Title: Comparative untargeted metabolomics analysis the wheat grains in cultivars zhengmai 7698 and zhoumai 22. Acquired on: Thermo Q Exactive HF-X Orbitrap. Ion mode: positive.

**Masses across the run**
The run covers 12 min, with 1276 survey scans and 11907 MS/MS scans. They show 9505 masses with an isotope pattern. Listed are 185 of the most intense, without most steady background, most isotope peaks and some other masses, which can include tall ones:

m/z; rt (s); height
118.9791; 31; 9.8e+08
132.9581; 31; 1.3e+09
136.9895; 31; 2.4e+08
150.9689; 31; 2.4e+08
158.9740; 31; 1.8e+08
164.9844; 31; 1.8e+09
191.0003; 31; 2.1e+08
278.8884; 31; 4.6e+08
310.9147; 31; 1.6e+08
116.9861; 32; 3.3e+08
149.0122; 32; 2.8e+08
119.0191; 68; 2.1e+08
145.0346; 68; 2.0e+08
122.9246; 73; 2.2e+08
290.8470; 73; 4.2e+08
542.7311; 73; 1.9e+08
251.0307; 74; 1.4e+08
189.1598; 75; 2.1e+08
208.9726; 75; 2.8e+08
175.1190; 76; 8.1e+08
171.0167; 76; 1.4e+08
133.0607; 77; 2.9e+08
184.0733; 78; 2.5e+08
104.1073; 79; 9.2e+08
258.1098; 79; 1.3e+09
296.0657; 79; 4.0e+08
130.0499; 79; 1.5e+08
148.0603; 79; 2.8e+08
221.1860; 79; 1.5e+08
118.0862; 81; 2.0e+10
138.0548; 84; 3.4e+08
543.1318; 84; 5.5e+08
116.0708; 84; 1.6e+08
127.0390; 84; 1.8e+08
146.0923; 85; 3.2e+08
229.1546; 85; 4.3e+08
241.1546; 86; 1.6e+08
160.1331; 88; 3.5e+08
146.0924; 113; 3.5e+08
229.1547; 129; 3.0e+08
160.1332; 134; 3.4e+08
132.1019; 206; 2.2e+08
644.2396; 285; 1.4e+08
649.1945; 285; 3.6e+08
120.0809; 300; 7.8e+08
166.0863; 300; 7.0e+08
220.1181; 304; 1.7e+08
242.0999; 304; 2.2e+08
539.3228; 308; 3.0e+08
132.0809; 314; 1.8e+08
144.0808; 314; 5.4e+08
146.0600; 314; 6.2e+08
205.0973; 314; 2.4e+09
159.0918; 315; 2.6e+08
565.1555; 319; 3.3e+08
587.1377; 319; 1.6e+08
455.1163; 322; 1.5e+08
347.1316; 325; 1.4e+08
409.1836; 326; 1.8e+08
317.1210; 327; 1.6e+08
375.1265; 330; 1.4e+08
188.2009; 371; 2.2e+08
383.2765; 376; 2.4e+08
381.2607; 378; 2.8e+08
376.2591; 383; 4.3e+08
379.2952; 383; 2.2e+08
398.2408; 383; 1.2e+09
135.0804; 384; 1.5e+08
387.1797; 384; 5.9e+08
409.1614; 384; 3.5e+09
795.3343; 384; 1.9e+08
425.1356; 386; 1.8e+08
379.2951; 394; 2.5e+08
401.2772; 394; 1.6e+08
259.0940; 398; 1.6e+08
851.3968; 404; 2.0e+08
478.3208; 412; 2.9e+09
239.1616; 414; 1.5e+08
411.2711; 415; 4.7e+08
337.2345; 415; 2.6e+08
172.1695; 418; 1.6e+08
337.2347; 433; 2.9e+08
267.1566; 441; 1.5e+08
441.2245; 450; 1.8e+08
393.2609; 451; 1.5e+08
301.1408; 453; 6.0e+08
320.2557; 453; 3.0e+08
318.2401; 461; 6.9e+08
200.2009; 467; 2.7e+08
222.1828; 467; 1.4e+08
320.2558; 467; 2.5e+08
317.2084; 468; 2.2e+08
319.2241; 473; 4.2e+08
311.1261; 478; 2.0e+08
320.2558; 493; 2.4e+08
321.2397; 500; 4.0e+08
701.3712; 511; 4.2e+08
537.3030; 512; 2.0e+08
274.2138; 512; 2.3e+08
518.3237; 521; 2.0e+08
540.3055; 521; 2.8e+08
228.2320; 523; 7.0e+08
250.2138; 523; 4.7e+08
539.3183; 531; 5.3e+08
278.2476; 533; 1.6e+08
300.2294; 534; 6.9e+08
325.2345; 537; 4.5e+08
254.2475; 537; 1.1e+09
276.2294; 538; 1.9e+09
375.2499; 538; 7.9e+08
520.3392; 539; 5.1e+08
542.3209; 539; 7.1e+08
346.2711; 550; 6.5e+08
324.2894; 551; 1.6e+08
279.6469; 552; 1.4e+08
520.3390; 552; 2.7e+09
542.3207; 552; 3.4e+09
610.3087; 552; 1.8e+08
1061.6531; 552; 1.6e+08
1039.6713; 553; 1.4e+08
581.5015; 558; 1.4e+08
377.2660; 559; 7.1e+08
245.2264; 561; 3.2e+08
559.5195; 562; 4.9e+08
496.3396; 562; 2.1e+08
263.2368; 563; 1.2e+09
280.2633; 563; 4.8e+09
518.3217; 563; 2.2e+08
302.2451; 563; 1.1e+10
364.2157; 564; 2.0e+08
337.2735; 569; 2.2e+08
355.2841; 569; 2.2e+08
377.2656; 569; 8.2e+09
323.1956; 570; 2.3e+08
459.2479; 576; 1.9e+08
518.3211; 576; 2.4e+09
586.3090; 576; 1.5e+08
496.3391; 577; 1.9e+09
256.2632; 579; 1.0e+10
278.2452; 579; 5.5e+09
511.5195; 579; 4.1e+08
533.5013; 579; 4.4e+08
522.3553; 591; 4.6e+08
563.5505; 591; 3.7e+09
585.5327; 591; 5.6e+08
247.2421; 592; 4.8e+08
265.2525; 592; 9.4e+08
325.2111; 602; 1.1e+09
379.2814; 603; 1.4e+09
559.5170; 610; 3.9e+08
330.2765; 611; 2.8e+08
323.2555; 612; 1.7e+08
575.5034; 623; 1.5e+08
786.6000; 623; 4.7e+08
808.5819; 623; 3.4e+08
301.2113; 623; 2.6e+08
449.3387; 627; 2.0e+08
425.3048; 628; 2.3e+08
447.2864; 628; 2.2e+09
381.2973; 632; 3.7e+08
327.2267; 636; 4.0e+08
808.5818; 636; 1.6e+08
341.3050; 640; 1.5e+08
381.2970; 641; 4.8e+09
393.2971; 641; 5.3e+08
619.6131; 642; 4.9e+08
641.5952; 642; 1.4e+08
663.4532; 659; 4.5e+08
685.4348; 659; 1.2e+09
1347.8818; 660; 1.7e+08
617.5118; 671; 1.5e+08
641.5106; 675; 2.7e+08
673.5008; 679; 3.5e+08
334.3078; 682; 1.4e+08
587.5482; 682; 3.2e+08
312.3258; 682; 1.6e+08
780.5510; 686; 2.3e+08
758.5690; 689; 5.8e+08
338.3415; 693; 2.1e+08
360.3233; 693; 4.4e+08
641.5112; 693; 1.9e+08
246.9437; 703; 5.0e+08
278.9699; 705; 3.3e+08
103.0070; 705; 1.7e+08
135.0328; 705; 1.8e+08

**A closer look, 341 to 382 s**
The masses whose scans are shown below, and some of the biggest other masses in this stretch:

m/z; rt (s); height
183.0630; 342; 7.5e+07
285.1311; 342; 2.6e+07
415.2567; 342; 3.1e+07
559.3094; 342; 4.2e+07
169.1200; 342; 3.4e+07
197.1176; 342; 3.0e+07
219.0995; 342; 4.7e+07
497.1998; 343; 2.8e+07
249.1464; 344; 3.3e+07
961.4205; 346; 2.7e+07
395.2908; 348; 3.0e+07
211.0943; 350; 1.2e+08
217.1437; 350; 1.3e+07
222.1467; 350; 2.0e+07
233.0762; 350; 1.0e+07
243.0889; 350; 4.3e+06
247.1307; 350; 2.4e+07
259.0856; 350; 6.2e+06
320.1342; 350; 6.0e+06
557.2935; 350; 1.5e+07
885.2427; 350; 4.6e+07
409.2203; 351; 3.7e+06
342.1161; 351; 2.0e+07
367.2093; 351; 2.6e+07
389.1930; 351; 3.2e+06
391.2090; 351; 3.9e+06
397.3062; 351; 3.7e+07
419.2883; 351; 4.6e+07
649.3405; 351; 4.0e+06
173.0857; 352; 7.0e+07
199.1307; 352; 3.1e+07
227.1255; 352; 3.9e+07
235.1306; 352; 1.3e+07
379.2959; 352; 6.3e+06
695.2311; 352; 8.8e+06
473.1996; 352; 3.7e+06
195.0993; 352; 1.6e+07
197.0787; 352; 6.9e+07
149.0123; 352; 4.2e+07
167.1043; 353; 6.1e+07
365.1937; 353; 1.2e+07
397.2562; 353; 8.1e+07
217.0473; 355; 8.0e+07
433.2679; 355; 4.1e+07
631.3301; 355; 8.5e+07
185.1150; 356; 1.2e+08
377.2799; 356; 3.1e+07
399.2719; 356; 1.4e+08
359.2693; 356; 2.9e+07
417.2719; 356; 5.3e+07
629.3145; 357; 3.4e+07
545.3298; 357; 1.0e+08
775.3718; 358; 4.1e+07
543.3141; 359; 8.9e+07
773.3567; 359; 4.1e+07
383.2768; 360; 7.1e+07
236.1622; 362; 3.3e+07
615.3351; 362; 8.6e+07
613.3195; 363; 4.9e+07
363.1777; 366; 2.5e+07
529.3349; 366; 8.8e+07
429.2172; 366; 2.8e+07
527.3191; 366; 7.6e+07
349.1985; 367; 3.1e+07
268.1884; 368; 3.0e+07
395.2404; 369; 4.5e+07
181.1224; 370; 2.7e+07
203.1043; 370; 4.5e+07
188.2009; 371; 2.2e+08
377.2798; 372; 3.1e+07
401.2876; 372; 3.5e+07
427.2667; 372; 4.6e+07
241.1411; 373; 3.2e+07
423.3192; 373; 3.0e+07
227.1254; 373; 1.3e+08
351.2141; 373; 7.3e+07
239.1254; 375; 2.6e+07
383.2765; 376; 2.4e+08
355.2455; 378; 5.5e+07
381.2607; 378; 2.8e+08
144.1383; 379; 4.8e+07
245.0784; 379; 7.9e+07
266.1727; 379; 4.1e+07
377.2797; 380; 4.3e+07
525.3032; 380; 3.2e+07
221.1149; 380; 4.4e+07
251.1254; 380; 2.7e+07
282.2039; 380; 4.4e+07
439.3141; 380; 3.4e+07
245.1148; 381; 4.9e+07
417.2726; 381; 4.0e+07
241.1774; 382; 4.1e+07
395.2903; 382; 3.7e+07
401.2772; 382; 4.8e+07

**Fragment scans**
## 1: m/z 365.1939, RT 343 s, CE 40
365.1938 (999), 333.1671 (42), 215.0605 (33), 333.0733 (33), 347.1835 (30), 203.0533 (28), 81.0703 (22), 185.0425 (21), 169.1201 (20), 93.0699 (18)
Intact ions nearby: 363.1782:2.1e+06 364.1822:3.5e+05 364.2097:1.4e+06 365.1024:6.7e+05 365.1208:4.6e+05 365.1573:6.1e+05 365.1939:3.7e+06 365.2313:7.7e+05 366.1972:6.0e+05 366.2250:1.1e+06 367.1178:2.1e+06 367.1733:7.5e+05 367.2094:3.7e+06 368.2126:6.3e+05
Mass differences fit H2O to 347.1835. Low-mass fragments fit 93.0699 C7H9+, 81.0703 C6H9+.

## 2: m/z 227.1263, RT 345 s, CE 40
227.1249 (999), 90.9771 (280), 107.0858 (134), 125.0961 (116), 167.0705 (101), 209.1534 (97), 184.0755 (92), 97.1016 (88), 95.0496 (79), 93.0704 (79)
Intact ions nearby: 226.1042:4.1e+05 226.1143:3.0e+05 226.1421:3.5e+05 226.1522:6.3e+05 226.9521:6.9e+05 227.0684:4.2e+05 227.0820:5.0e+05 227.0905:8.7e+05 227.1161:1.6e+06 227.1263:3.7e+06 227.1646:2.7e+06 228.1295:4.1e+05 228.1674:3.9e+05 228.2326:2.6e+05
Low-mass fragments fit 107.0858 C8H11+, 97.1016 C7H13+, 95.0496 C6H7O+. The spectrum may be mixed.

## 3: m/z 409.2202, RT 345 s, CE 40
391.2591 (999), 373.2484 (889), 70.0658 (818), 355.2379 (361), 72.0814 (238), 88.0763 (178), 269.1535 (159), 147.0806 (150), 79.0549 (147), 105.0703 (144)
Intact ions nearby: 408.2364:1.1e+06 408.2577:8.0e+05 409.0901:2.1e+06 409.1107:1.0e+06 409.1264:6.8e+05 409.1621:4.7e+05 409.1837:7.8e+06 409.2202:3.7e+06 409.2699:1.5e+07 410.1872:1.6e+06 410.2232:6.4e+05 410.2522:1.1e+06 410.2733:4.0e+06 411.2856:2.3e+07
Low-mass fragments fit 105.0703 C8H9+, 88.0763 C4H10NO+, 79.0549 C6H7+, 72.0814 C4H10N+, 70.0658 C4H8N+. Possible markers: 70.0658 (proline immonium). The spectrum may be mixed.

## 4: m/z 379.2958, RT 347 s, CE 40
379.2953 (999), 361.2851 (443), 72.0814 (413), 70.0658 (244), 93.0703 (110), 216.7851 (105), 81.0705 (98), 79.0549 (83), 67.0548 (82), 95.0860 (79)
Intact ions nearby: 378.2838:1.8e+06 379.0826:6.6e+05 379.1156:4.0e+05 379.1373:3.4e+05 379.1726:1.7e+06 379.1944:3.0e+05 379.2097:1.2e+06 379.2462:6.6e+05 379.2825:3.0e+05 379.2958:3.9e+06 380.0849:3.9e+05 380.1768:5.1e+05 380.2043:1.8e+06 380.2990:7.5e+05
Likely formula C22H38N2O3 ([M+H]+, ion C22H39N2O3+). The spectrum may be mixed.
Peak assignments: 67.0548 C5H7+; 70.0658 C4H8N+; 72.0814 C4H10N+; 79.0549 C6H7+; 81.0705 C6H9+; 93.0703 C7H9+; 95.0860 C7H11+; 361.2851 C22H37N2O2+ loss of H2O; 379.2953 C22H39N2O3+ precursor

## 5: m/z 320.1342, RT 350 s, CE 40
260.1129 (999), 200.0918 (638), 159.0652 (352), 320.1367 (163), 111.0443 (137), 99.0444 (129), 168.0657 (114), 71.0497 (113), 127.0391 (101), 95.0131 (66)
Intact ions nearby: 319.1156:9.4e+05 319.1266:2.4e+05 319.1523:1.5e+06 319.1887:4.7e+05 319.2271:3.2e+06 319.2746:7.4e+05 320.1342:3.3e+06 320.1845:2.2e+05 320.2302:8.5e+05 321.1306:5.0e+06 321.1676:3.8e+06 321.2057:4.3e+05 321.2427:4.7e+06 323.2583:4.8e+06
Ion formula C13H22NO8+; adduct and structure open.
Peak assignments: 71.0497 C4H7O+; 95.0131 C5H3O2+; 99.0444 C5H7O2+; 111.0443 C6H7O2+; 127.0391 C6H7O3+; 159.0652 C7H11O4+; 168.0657 C8H10NO3+; 200.0918 C9H14NO4+; 260.1129 C11H18NO6+ loss of C2H4O2; 320.1367 C13H22NO8+ precursor

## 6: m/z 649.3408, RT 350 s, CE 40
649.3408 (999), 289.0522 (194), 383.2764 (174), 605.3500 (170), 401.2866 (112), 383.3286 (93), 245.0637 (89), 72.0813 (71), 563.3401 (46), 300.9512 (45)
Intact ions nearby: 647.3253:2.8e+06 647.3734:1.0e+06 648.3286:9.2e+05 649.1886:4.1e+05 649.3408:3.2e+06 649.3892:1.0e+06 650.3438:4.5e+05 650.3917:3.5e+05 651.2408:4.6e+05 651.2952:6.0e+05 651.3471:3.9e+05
Mass differences fit C3H2O3 to 563.3401. Low-mass fragments fit 72.0813 C4H10N+.

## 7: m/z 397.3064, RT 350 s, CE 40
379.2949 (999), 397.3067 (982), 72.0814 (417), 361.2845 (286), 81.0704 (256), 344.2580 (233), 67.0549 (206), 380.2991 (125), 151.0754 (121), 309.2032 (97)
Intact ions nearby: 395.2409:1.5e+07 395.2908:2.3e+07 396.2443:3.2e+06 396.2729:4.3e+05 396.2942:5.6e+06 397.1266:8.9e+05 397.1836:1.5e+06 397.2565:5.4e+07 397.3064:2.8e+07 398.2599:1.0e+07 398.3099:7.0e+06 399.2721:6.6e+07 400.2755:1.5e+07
Ion formula C22H41N2O4+; adduct and structure open.
Peak assignments: 67.0549 C5H7+; 72.0814 C4H10N+; 81.0704 C6H9+; 151.0754 C9H11O2+; 344.2580 C22H34NO2+ loss of 2 H2O + NH3; 361.2845 C22H37N2O2+ loss of 2 H2O; 379.2949 C22H39N2O3+ loss of H2O; 397.3067 C22H41N2O4+ precursor

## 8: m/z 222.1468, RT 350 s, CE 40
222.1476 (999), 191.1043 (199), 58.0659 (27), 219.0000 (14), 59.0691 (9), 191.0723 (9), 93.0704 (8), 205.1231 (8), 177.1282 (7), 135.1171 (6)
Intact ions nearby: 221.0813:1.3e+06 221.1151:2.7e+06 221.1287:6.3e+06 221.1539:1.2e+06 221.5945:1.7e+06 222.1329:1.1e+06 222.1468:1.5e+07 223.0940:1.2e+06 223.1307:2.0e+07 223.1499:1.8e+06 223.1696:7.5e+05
Ion formula probably C11H21NNaO2+.
Peak assignments: 58.0659 C3H8N+; 191.1043 C10H16NaO2+ loss of CH5N; 222.1476 C11H21NNaO2+ precursor

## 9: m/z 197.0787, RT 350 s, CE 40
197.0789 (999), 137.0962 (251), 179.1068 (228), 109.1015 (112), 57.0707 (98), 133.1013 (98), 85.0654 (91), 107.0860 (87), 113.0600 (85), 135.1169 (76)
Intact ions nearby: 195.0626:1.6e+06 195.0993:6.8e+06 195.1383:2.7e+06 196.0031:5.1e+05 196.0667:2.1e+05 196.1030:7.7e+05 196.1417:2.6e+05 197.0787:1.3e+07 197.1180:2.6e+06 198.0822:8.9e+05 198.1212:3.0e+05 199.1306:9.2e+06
Ion formula probably C8H14NaO4+.
Peak assignments: 57.0707 C4H9+; 85.0654 C5H9O+; 113.0600 C6H9O2+ loss of C2H5NaO2; 197.0789 C8H14NaO4+ precursor

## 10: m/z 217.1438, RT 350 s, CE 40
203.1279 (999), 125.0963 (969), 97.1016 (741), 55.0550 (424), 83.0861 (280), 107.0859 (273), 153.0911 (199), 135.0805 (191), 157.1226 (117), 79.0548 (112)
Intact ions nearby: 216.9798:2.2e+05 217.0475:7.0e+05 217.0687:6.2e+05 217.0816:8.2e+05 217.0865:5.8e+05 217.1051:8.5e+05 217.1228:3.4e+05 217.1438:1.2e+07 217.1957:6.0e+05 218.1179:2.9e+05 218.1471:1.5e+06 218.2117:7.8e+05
[M+H]+ of C11H20O4; best candidate, uncertain: Dimethyl azelate, COC(=O)CCCCCCCC(=O)OC.
Peak assignments: 55.0550 C4H7+; 79.0548 C6H7+; 83.0861 C6H11+; 97.1016 C7H13+; 107.0859 C8H11+; 125.0963 C8H13O+ loss of C3H8O3; 135.0805 C9H11O+; 153.0911 C9H13O2+; 157.1226 C9H17O2+ loss of C2H4O2; 203.1279 C10H19O4+ loss of CH2
Chance of each structure for C11H20O4 [M+H]+: 0.70 Dimethyl azelate, COC(=O)CCCCCCCC(=O)OC; 0.04 10-Methoxy-10-oxodecanoic acid, COC(=O)CCCCCCCCC(=O)O; 0.26 none of these

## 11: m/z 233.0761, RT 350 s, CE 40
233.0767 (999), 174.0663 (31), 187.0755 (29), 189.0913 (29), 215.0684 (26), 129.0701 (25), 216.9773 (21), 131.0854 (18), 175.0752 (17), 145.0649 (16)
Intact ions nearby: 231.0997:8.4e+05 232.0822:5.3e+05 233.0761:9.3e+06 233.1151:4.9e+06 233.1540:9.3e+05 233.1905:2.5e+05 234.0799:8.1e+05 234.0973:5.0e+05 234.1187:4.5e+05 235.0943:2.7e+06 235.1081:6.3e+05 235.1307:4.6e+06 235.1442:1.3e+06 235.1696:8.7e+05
Low-mass fragments fit 131.0854 C10H11+, 129.0701 C10H9+.

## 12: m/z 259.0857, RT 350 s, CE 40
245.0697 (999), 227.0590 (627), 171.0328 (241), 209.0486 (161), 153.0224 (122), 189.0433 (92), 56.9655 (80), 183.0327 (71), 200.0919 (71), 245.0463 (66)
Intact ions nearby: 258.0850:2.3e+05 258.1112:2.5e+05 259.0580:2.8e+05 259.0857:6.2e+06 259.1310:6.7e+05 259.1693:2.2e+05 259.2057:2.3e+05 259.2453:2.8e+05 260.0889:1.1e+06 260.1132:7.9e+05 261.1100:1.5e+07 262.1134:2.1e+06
Likely metal adduct ion.

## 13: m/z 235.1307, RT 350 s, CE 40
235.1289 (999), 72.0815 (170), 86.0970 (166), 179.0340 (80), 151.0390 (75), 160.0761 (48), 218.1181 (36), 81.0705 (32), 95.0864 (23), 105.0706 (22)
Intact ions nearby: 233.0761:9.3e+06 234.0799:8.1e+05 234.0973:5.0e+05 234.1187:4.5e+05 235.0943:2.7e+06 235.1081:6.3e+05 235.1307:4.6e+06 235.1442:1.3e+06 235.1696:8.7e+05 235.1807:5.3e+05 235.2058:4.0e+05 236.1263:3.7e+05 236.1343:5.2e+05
Low-mass fragments fit 95.0864 C7H11+, 86.0970 C5H12N+, 81.0705 C6H9+, 72.0815 C4H10N+. Possible markers: 86.0970 (leucine or isoleucine immonium). The spectrum may be mixed.

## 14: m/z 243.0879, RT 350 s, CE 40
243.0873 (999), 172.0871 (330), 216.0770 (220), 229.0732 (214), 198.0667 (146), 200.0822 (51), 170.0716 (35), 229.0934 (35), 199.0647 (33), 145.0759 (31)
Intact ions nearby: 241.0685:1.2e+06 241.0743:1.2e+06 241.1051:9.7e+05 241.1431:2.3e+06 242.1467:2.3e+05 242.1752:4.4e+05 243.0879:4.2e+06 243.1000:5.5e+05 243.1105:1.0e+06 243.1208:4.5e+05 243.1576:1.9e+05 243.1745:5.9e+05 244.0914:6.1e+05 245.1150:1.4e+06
C12H10N4O2, [M+H]+: lumichrome or an isomer (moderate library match). Cc1cc2nc3[nH]c(=O)[nH]c(=O)c3nc2cc1C.
Peak assignments: 145.0759 C9H9N2+ loss of C3H2N2O2; 170.0716 C10H8N3+ loss of C2H3NO2; 172.0871 C10H10N3+ loss of C2HNO2; 198.0667 C11H8N3O+ loss of CH3NO; 200.0822 C11H10N3O+ loss of HNCO; 216.0770 C11H10N3O2+ loss of HCN; 243.0873 C12H11N4O2+ precursor

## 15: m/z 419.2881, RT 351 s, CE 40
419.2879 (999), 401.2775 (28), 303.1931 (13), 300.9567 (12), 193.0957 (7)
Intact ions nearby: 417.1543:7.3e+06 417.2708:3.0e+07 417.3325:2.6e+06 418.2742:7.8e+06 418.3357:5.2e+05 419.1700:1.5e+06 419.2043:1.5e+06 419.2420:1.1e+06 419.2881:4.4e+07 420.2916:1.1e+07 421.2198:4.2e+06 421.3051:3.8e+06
Appears at about the same time as scan 7, and the two masses fit one molecule, C22H40N2O4, as [M+H]+ there and [M+Na]+ here. The ion is then C22H40N2NaO4+.
Peak assignments: 193.0957 C8H14N2NaO2+; 303.1931 C17H28NaO3+; 401.2775 C22H38N2NaO3+ loss of H2O; 419.2879 C22H40N2NaO4+ precursor

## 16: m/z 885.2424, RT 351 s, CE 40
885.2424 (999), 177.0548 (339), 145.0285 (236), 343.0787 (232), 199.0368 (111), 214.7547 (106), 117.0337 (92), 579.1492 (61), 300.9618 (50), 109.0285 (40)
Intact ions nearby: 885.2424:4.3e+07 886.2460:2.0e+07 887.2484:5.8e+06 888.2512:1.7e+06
[M+Na]+ of C40H46O21; a weak lead is COc1cc(C=CC(=O)OCC2OC(COC(C)=O)(OC3OC(COC(C)=O)C(OC(C)=O)C(O)C3OC(C)=O)C(OC(=O)C=Cc3ccc(O)c(OC)c3)C2O)ccc1O or something close to it. Class: Carboxylic acids and derivatives.
Peak assignments: 109.0285 C6H5O2+; 117.0337 C8H5O+; 145.0285 C9H5O2+; 177.0548 C10H9O3+; 199.0368 C10H8NaO3+; 343.0787 C16H16NaO7+; 885.2424 C40H46NaO21+ precursor

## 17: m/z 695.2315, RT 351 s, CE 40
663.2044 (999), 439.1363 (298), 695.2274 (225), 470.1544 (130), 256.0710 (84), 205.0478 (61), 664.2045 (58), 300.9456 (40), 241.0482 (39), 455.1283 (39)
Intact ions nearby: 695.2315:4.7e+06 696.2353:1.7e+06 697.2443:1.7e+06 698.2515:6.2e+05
Likely formula C34H40O14 ([M+Na]+, ion C34H40NaO14+).
Peak assignments: 205.0478 C9H10NaO4+; 439.1363 C22H24NaO8+; 470.1544 C23H27NaO9+•; 663.2044 C33H36NaO13+ loss of CH4O; 695.2274 C34H40NaO14+ precursor

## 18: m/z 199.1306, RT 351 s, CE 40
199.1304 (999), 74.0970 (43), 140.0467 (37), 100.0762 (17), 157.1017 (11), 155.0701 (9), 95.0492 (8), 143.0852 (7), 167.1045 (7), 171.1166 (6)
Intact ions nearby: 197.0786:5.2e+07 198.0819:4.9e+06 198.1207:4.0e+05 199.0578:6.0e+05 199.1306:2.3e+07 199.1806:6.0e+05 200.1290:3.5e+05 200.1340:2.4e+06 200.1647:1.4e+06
Mass differences fit CH4O to 167.1045. Low-mass fragments fit 74.0970 C4H12N+.

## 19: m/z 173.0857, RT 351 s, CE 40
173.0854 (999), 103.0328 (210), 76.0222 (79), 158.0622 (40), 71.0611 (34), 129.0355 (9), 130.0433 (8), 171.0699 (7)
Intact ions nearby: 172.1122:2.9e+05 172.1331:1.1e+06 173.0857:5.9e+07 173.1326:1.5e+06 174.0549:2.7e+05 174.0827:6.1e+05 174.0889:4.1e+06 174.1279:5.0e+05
Likely 3-N,3-N,5-N,5-N-tetramethyl-1,2,4-thiadiazole-3,5-diamine, CN(C)c1nsc(N(C)C)n1 (C6H12N4S, [M+H]+).
Peak assignments: 71.0611 C3H7N2+; 76.0222 C2H6NS+ loss of C4H7N3; 103.0328 C3H7N2S+ loss of C3H6N2; 173.0854 C6H13N4S+ precursor
Chance of each structure for C6H12N4S [M+H]+: 0.75 3-N,3-N,5-N,5-N-tetramethyl-1,2,4-thiadiazole-3,5-diamine, CN(C)c1nsc(N(C)C)n1; 0.25 none of these

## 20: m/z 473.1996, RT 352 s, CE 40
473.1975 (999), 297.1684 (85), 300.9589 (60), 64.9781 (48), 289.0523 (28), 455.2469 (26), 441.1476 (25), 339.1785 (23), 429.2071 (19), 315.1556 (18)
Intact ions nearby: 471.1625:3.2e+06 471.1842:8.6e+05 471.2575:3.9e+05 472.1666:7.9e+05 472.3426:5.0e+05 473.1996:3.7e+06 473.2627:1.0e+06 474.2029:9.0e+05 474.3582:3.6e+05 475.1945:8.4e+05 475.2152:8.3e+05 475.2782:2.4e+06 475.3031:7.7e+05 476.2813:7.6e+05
Mass differences fit C6H8O6 to 297.1684.

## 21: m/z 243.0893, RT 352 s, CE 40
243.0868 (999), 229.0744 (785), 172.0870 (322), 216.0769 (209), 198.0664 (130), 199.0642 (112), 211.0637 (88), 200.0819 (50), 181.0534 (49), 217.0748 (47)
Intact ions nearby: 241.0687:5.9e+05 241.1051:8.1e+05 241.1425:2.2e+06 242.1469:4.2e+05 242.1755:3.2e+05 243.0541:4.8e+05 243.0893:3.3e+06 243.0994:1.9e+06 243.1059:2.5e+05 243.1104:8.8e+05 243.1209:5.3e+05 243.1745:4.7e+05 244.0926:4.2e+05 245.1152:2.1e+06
Low-mass fragments fit 172.0870 C10H10N3+. The spectrum may be mixed.

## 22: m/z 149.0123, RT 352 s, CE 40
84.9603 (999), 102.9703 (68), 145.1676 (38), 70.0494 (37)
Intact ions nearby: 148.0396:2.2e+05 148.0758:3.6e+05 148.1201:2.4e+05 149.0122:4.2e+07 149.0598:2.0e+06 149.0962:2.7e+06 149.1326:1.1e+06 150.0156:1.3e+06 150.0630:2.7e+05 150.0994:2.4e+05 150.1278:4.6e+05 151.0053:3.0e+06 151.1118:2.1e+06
Likely inorganic or metal-containing ion.

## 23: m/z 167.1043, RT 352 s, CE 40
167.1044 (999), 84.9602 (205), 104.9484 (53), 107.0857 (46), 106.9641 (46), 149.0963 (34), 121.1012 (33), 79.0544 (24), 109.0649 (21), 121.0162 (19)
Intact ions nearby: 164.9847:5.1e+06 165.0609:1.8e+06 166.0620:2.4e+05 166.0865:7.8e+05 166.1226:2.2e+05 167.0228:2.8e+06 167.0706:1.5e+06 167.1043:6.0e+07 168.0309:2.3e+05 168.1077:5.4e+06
Low-mass fragments fit 109.0649 C7H9O+.

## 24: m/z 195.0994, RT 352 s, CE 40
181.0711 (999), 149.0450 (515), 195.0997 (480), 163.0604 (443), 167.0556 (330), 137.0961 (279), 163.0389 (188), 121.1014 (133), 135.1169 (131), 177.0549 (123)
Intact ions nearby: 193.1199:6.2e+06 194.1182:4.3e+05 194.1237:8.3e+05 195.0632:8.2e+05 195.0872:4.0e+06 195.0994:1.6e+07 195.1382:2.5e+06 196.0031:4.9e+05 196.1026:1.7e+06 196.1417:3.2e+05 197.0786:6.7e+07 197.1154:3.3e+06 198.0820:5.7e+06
Ion formula probably C9H16NaO3+. Possibly formed in the source. Much of the strong signal is not assigned to this ion.

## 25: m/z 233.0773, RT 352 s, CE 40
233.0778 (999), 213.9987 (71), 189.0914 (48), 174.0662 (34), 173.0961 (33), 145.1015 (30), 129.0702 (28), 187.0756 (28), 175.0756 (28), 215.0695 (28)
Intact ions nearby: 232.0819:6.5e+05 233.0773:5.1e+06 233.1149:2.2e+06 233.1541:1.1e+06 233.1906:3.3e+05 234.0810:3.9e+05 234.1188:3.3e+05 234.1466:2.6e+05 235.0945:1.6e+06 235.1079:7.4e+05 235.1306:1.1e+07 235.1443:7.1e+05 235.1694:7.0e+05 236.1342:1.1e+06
No annotation.

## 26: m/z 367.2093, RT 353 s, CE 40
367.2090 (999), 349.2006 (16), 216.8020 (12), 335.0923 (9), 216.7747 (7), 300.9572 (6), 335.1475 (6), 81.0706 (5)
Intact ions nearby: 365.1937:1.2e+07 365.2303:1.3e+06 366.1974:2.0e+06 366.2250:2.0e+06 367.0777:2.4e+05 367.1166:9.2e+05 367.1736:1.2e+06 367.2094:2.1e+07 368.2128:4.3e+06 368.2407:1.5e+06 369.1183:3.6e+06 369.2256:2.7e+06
Ion formula probably C18H32NaO6+.

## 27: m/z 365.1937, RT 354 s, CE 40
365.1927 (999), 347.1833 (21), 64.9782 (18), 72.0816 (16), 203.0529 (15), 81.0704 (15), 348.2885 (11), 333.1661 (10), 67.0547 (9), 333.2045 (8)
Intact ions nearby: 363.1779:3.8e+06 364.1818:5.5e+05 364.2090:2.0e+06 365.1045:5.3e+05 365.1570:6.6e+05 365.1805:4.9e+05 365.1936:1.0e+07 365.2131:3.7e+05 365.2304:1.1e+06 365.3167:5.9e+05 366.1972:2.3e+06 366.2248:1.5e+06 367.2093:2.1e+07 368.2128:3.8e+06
Likely formula C18H30O6 ([M+Na]+, ion C18H30NaO6+).
Peak assignments: 67.0547 C5H7+; 81.0704 C6H9+; 203.0529 C6H12NaO6+; 347.1833 C18H28NaO5+ loss of H2O; 365.1927 C18H30NaO6+ precursor

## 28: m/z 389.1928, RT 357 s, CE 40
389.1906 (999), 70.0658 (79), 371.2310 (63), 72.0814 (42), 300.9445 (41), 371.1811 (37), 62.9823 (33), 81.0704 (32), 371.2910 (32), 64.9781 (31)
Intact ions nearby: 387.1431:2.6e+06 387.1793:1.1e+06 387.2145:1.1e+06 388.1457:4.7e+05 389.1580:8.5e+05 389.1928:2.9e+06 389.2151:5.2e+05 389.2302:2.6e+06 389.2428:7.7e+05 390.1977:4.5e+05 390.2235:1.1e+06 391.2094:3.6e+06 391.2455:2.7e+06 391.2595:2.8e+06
Low-mass fragments fit 81.0704 C6H9+, 72.0814 C4H10N+, 70.0658 C4H8N+. Possible markers: 70.0658 (proline immonium). The spectrum may be mixed.

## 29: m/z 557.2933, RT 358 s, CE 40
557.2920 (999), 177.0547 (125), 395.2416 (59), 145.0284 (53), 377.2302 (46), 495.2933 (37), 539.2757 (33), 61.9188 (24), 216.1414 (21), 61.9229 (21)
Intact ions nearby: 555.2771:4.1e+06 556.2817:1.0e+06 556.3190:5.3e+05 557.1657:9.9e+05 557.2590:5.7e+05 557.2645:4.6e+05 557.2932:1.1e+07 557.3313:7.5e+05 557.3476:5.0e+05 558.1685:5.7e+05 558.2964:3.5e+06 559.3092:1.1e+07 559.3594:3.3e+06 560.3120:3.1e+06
Likely formula C26H46O11 ([M+Na]+, ion C26H46NaO11+).
Peak assignments: 145.0284 C9H5O2+; 177.0547 C10H9O3+; 377.2302 C20H34NaO5+; 395.2416 C20H36NaO6+; 495.2933 C25H44NaO8+ loss of CH2O3; 557.2920 C26H46NaO11+ precursor

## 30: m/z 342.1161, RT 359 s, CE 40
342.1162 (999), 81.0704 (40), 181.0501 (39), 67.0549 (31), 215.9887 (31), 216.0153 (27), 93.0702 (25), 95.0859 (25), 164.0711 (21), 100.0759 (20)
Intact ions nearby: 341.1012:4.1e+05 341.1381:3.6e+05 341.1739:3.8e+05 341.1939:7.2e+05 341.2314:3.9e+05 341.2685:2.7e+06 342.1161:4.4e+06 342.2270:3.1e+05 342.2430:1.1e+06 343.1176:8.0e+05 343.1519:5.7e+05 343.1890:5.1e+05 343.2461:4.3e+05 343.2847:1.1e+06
Likely formula C13H21NO8 ([M+Na]+, ion C13H21NNaO8+). Another ion of the same compound would help confirm this.
Peak assignments: 67.0549 C5H7+; 81.0704 C6H9+; 93.0702 C7H9+; 95.0859 C7H11+; 100.0759 C5H10NO+; 164.0711 C9H10NO2+; 181.0501 C9H9O4+; 216.0153 C7H6NO7+; 342.1162 C13H21NNaO8+ precursor

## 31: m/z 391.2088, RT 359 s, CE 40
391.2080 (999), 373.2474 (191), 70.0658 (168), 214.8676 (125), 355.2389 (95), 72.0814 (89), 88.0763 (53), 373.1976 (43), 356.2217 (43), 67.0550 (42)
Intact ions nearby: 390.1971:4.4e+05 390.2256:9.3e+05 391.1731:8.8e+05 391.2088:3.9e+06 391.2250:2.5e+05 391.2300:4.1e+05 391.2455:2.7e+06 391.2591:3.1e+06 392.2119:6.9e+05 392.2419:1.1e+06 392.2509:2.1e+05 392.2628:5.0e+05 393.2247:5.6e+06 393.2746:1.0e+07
Low-mass fragments fit 88.0763 C4H10NO+, 72.0814 C4H10N+, 70.0658 C4H8N+, 67.0550 C5H7+. Possible markers: 70.0658 (proline immonium). The spectrum may be mixed.

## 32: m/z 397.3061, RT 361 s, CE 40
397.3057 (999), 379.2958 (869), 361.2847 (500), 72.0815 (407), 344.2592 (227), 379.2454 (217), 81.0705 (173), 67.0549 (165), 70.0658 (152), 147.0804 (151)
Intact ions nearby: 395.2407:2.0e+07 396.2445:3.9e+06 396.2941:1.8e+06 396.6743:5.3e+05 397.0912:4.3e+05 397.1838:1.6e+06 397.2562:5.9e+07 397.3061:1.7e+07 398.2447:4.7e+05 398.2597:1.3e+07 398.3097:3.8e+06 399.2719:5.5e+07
Likely formula C22H40N2O4 ([M+H]+, ion C22H41N2O4+). The spectrum may be mixed.
Peak assignments: 67.0549 C5H7+; 70.0658 C4H8N+; 72.0815 C4H10N+; 81.0705 C6H9+; 147.0804 C10H11O+; 344.2592 C22H34NO2+ loss of 2 H2O + NH3; 361.2847 C22H37N2O2+ loss of 2 H2O; 379.2958 C22H39N2O3+ loss of H2O; 397.3057 C22H41N2O4+ precursor
Chance of each structure for C22H40N2O4 [M+H]+: 0.13 CCCCCC(O)C=CC1C(O)CC(=O)C1CCCCC(=O)NCCCCN (in silico); 0.87 none of these

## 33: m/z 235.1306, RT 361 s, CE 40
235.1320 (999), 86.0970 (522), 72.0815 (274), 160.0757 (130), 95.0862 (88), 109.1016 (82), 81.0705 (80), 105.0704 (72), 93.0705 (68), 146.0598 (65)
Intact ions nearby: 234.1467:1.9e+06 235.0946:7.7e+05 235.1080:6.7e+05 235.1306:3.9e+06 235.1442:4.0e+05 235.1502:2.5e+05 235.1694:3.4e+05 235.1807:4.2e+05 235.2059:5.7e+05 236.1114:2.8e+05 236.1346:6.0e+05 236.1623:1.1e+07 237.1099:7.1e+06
Low-mass fragments fit 109.1016 C8H13+, 95.0862 C7H11+, 93.0705 C7H9+, 86.0970 C5H12N+, 81.0705 C6H9+, 72.0815 C4H10N+. Possible markers: 86.0970 (leucine or isoleucine immonium).

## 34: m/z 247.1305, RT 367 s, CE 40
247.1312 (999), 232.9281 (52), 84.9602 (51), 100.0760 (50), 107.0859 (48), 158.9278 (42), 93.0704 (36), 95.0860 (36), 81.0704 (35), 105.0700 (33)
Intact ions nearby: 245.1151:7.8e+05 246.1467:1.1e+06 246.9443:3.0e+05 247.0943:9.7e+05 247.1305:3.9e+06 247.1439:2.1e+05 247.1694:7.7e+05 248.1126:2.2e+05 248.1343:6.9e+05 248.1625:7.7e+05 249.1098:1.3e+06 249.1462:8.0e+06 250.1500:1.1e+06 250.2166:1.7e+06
Likely formula C13H20O3 ([M+Na]+, ion C13H20NaO3+).
Peak assignments: 81.0704 C6H9+; 93.0704 C7H9+; 95.0860 C7H11+; 105.0700 C8H9+; 107.0859 C8H11+; 247.1312 C13H20NaO3+ precursor
Chance of each structure for C13H20O3 [M+Na]+: 0.08 Methyl jasmonate, CCC=CCC1C(=O)CCC1CC(=O)OC; 0.03 2-[(1R,2R)-2-[(Z)-hex-2-enyl]-3-oxocyclopentyl]acetic acid, CCCC=CCC1C(=O)CCC1CC(=O)O; 0.89 none of these

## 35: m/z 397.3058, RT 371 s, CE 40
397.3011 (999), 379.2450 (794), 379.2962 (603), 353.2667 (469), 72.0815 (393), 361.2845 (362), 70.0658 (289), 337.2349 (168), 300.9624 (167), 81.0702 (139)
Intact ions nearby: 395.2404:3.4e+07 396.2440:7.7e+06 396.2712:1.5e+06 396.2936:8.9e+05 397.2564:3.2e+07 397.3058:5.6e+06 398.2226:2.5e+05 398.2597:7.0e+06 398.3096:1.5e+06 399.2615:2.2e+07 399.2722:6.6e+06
Ion formula probably C22H41N2O4+. The spectrum may be mixed.
Peak assignments: 70.0658 C4H8N+; 72.0815 C4H10N+; 81.0702 C6H9+; 361.2845 C22H37N2O2+ loss of 2 H2O; 379.2962 C22H39N2O3+ loss of H2O

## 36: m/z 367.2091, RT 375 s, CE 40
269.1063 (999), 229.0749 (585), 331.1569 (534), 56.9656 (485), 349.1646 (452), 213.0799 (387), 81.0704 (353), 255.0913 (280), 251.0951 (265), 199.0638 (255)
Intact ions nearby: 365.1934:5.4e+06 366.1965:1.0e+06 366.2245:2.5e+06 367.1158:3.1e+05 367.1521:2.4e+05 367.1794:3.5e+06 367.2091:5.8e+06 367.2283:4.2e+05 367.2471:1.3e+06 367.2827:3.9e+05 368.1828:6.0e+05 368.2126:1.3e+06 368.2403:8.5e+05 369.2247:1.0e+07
Low-mass fragments fit 81.0704 C6H9+. The spectrum may be mixed.

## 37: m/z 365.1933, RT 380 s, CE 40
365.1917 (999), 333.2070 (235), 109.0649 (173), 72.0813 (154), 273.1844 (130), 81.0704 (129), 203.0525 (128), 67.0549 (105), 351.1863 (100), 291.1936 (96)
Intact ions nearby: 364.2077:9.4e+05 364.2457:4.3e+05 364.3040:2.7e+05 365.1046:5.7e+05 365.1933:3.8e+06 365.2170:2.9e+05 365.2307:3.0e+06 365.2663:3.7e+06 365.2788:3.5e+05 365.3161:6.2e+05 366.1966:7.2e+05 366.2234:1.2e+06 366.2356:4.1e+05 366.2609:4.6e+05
Mass differences fit C2H2O3 to 291.1936. Low-mass fragments fit 109.0649 C7H9O+, 81.0704 C6H9+, 72.0813 C4H10N+, 67.0549 C5H7+. The spectrum may be mixed.

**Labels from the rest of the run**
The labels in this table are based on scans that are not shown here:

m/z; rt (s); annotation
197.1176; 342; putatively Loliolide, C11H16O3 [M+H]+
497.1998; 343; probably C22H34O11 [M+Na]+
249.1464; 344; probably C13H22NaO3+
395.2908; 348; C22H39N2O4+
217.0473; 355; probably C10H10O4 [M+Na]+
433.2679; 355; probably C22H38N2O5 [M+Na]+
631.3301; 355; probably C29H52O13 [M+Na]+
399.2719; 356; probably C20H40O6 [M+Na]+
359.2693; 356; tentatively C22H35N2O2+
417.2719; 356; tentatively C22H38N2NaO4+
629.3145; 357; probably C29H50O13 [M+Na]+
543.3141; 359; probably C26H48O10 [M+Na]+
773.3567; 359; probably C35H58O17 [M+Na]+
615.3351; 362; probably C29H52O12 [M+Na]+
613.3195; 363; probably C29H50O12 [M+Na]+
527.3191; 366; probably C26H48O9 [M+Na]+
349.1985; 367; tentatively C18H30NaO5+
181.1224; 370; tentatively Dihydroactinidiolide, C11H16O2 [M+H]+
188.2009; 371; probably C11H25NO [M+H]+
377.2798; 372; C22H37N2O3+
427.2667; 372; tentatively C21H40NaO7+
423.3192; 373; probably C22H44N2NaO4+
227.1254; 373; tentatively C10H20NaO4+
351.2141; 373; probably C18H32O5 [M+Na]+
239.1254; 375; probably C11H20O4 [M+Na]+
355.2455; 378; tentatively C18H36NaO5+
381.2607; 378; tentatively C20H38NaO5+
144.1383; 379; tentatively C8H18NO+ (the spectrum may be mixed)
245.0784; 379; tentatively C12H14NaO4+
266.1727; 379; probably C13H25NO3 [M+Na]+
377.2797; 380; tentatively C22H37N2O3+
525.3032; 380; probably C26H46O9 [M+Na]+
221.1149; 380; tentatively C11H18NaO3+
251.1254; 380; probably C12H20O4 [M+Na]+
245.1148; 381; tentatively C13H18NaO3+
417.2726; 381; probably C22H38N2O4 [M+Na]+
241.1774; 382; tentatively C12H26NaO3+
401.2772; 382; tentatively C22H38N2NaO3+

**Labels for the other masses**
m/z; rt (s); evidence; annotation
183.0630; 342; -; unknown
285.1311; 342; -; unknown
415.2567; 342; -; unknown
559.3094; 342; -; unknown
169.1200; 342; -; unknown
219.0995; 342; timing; probably [M+Na]+ of the molecule that gives 197.1176 (putatively Loliolide)
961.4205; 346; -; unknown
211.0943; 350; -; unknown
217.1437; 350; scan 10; tentatively Dimethyl azelate, C11H20O4 [M+H]+
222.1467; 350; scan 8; tentatively C11H21NNaO2+
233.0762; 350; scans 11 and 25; unknown
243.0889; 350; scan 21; unknown
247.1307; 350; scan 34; probably C13H20O3 [M+Na]+
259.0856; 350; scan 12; probably a metal adduct ion
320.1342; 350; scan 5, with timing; probably [M+H]+ of the molecule that gives 342.1161 (C13H21NO8)
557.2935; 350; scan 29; probably C26H46O11 [M+Na]+
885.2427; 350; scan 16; tentatively COc1cc(C=CC(=O)OCC2OC(COC(C)=O)(OC3OC(COC(C)=O)C(OC(C)=O)C(O)C3OC(C)=O)C(OC(=O)C=Cc3ccc(O)c(OC)c3)C2O)ccc1O or an isomer, C40H46O21 [M+Na]+
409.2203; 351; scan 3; unknown
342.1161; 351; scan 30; probably C13H21NO8 [M+Na]+
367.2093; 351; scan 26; tentatively C18H32NaO6+
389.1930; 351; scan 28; unknown
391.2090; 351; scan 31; unknown
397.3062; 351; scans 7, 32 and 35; probably C22H40N2O4 [M+H]+ (the spectrum may be mixed)
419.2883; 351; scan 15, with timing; probably [M+Na]+ of the molecule that gives 397.3062 (C22H40N2O4)
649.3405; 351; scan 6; unknown
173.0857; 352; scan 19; likely 3-N,3-N,5-N,5-N-tetramethyl-1,2,4-thiadiazole-3,5-diamine, C6H12N4S [M+H]+
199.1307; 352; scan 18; unknown
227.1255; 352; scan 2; unknown
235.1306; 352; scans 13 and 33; unknown
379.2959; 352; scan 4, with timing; probably [M+H-H2O]+ of the molecule that gives 397.3062 (C22H40N2O4)
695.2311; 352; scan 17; probably C34H40O14 [M+Na]+
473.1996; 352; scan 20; unknown
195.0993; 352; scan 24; tentatively C9H16NaO3+ (the spectrum may be mixed)
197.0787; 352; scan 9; tentatively C8H14NaO4+
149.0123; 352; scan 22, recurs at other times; probably an inorganic or metal-containing ion (perhaps background, or a peak's tail)
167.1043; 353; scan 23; unknown
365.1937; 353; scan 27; probably C18H30O6 [M+Na]+
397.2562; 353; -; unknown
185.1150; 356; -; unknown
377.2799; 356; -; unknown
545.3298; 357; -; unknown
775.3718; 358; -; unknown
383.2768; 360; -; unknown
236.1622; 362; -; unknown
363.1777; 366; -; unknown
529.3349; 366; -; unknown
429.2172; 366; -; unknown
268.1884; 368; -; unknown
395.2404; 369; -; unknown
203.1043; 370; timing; probably [M+Na]+ of the molecule that gives 181.1224 (tentatively Dihydroactinidiolide)
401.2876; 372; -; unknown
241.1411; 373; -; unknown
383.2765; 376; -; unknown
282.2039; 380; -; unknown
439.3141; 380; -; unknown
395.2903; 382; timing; probably [M+H]+ of the molecule that gives 417.2726 (C22H38N2O4)

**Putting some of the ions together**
- At 342 s, 2 masses probably come from one molecule, putatively Loliolide (C11H16O3): 197.1176 [M+H]+ and 219.0995 [M+Na]+.
- At 351 s, 3 masses probably come from one molecule, C22H40N2O4: 397.3062 [M+H]+, 419.2883 [M+Na]+ and 379.2959 [M+H-H2O]+.
- At 351 s, 2 masses probably come from one molecule, C13H21NO8: 342.1161 [M+Na]+ and 320.1342 [M+H]+.
- At 370 s, 2 masses probably come from one molecule, tentatively Dihydroactinidiolide (C11H16O2): 181.1224 [M+H]+ and 203.1043 [M+Na]+.
- At 381 s, 2 masses probably come from one molecule, C22H38N2O4: 417.2726 [M+Na]+ and 395.2903 [M+H]+.